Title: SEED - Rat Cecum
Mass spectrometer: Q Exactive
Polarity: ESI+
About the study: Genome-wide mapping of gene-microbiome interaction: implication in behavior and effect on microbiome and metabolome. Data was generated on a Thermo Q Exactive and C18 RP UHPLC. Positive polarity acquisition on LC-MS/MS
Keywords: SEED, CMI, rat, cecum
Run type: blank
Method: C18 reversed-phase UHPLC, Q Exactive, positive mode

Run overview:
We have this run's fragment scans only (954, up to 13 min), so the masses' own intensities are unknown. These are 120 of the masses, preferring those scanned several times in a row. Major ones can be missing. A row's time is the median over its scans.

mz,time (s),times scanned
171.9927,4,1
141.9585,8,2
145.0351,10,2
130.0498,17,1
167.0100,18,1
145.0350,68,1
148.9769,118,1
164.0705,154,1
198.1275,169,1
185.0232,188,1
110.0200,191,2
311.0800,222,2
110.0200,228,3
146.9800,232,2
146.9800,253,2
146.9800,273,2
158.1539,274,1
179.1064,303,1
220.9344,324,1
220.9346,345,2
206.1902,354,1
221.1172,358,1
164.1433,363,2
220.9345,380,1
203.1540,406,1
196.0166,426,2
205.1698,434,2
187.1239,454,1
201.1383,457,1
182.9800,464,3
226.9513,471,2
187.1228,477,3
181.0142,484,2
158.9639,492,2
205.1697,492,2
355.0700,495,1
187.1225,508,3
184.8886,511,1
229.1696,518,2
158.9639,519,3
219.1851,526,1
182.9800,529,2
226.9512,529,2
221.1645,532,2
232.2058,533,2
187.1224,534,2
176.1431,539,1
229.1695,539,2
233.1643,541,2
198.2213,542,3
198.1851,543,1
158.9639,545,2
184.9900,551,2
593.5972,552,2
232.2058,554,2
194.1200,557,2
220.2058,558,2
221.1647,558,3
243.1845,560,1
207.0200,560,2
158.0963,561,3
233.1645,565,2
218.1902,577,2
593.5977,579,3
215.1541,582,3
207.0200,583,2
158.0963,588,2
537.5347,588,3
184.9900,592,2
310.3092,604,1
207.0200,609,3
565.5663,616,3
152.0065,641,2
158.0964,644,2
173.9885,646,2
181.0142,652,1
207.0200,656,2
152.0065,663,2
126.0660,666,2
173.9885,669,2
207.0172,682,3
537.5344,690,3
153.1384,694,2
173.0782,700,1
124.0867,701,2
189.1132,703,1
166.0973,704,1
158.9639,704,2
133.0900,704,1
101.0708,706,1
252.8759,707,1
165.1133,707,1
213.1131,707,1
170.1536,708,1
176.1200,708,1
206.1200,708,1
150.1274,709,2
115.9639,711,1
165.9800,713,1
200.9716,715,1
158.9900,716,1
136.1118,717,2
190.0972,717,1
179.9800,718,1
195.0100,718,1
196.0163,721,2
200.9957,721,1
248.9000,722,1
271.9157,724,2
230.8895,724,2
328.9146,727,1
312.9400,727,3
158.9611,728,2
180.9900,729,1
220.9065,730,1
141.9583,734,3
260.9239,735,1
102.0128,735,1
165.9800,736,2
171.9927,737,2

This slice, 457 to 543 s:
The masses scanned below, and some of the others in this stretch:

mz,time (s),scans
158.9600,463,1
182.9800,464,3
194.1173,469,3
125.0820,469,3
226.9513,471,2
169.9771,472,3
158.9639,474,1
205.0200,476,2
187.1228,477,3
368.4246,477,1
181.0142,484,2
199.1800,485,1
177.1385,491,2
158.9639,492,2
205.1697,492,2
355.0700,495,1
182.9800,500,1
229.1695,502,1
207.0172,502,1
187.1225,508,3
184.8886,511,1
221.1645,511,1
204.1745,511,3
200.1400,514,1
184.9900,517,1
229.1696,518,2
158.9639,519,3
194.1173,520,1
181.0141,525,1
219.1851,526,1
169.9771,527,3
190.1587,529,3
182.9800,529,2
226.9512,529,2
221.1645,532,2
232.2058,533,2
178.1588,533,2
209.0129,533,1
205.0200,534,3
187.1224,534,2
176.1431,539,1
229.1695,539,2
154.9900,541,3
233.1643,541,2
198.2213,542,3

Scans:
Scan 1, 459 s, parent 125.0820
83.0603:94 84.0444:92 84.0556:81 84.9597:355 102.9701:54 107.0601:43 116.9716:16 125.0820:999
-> C5H9N4+; most likely C5H8N4 as [M+H]+. No structure assigned.

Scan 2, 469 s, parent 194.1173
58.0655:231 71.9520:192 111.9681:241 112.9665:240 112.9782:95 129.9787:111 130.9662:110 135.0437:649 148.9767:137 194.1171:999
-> C11H16NO2+; most likely C11H16NO2 as [M]+. No structure assigned.

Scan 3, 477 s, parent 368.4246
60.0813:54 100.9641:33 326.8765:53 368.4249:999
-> C25H54N+; most likely C25H54N as [M]+. No structure assigned.

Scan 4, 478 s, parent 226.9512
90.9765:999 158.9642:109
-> Reads as salt cluster ion. Confidence 0.65.

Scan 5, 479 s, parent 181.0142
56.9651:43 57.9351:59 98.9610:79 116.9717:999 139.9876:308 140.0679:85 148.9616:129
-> Reads as inorganic or metal-containing ion. Confidence 0.80.

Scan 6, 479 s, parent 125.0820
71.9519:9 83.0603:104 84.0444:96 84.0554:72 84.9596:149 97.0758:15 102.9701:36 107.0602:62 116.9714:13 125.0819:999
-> Best ion formula, uncertain: C5H9N4+.

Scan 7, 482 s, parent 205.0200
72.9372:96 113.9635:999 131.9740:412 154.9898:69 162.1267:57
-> Reads as inorganic or metal-containing ion. Confidence 0.80.

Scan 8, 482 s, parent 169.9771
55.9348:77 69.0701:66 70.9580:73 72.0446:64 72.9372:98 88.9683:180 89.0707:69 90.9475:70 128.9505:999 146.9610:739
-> Reads as inorganic or metal-containing ion. Confidence 0.80.

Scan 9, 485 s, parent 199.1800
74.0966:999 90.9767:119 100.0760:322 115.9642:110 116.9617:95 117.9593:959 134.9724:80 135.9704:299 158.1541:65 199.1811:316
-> C11H23N2O+; most likely C11H22N2O as [M+H]+. No structure assigned.

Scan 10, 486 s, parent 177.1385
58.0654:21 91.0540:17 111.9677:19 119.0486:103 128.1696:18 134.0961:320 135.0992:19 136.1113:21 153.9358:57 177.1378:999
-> C11H17N2+; most likely C11H16N2 as [M+H]+. No structure assigned. Confidence 0.88.
Ranked candidates for C11H16N2 [M+H]+:
1-(3-Methylphenyl)piperazine, Cc1cccc(N2CCNCC2)c1: 0.20
1-(4-methylphenyl)piperazine, Cc1ccc(N2CCNCC2)cc1: 0.05
Ortho-Methylphenylpiperazine, Cc1ccccc1N1CCNCC1: 0.03
1-methyl-3-phenylpiperazine, CN1CCNC(c2ccccc2)C1: 0.03
other: 0.69
Peak assignments:
58.0654 C3H8N+ (C8H9N lost)
91.0540 C7H7+ (C4H10N2 lost)
134.0961 C9H12N+ (C2H5N lost)
136.1113 C9H14N+ (C2H3N lost)
177.1378 C11H17N2+ precursor

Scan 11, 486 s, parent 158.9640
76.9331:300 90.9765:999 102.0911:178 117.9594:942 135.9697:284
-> Reads as salt cluster ion. Confidence 0.80.

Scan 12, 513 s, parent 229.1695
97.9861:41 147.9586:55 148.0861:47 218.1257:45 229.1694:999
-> Best ion formula, uncertain: C15H21N2+. A better scan would help confirm this.

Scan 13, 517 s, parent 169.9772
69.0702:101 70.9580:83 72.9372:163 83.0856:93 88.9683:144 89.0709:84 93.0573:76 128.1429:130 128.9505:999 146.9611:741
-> Reads as inorganic or metal-containing ion. Confidence 0.80.

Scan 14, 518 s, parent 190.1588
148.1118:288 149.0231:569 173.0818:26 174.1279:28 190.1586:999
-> Ion formula C13H20N+; adduct and structure open. A better scan would help confirm this.

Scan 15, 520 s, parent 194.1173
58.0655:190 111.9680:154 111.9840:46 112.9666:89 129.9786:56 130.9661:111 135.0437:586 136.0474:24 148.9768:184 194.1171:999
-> C11H16NO2+; most likely C11H16NO2 as [M]+. No structure assigned. Confidence 0.74.
Ranked candidates for C11H16NO2 [M]+:
(4-carboxyphenyl)methyl-trimethylazanium, C[N+](C)(C)Cc1ccc(C(=O)O)cc1: 0.53
other: 0.47
Peak assignments:
58.0655 C3H8N+ (C8H8O2 lost)
135.0437 C8H7O2+ (C3H9N lost)
194.1171 C11H16NO2+ precursor

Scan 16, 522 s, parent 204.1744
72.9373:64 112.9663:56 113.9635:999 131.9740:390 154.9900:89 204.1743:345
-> Best ion formula, uncertain: C14H22N+. This spectrum alone may not be enough to confirm it. Much of the strong signal is not assigned to this ion.

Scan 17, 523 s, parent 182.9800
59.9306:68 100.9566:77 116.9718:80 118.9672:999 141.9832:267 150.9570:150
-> Reads as inorganic or metal-containing ion. Confidence 0.80.

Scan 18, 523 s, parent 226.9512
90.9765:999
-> Reads as salt cluster ion. Confidence 0.65.

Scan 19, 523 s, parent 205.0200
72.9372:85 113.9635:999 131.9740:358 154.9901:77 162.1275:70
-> Reads as inorganic or metal-containing ion. Confidence 0.80.

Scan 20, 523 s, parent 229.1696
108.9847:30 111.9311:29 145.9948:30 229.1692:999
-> Best ion formula, uncertain: C15H21N2+. A better scan would help confirm this.

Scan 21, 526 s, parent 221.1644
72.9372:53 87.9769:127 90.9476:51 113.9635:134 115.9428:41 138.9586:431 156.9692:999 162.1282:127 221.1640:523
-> Reads as inorganic or metal-containing ion. Confidence 0.80.

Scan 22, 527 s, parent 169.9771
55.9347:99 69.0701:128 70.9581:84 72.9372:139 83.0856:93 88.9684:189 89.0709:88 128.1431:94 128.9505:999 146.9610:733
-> Reads as inorganic or metal-containing ion. Confidence 0.80.

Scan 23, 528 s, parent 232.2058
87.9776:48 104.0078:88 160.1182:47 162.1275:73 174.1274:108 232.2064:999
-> C16H26N+; most likely C16H25N as [M+H]+. No structure assigned.

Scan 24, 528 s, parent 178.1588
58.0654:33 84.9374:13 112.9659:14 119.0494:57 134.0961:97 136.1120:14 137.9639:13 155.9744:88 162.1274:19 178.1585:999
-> Best ion formula, uncertain: C12H20N+.

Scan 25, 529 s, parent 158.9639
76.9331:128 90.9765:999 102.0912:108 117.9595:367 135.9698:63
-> Reads as salt cluster ion. Confidence 0.80.

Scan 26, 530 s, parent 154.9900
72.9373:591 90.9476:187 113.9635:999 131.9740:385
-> Reads as inorganic or metal-containing ion. Confidence 0.80.

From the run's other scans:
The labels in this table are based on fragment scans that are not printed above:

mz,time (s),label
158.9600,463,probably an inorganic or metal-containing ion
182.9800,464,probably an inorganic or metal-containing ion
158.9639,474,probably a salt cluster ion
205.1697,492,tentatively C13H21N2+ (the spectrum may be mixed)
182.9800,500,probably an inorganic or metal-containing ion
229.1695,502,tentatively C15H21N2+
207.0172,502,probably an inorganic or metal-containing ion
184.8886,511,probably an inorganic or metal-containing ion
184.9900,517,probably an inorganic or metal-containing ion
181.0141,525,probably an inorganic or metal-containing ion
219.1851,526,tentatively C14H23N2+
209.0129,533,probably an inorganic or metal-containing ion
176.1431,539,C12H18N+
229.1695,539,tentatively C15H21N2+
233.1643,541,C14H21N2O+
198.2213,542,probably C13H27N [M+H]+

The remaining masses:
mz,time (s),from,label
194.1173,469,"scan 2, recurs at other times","probably C11H16NO2 [M]+ (perhaps background, or a peak's tail)"
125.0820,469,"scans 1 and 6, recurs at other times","probably C5H8N4 [M+H]+ (perhaps background, or a peak's tail)"
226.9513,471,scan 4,probably a salt cluster ion
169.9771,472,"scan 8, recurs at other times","probably an inorganic or metal-containing ion (perhaps background, or a peak's tail)"
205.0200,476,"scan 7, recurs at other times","probably an inorganic or metal-containing ion (perhaps background, or a peak's tail)"
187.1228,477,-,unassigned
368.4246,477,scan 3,probably C25H54N [M]+
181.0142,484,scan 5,probably an inorganic or metal-containing ion
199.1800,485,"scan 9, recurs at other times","probably C11H22N2O [M+H]+ (perhaps background, or a peak's tail)"
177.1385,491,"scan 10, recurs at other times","probably C11H16N2 [M+H]+ (perhaps background, or a peak's tail)"
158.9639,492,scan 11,probably a salt cluster ion
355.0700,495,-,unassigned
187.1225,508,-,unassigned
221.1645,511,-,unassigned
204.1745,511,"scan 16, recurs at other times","tentatively C14H22N+ (the spectrum may be mixed) (perhaps background, or a peak's tail)"
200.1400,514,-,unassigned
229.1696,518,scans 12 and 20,tentatively C15H21N2+
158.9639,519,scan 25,probably a salt cluster ion
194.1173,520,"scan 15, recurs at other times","probably C11H16NO2 [M]+ (perhaps background, or a peak's tail)"
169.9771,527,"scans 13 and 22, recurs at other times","probably an inorganic or metal-containing ion (perhaps background, or a peak's tail)"
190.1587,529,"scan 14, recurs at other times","probably C13H20N+ (perhaps background, or a peak's tail)"
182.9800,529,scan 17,probably an inorganic or metal-containing ion
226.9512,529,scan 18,probably a salt cluster ion
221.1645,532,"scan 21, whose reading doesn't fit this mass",unassigned
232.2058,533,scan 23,probably C16H25N [M+H]+
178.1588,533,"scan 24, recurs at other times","tentatively C12H20N+ (perhaps background, or a peak's tail)"
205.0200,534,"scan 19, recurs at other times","probably an inorganic or metal-containing ion (perhaps background, or a peak's tail)"
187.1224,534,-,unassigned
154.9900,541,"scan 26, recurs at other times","probably an inorganic or metal-containing ion (perhaps background, or a peak's tail)"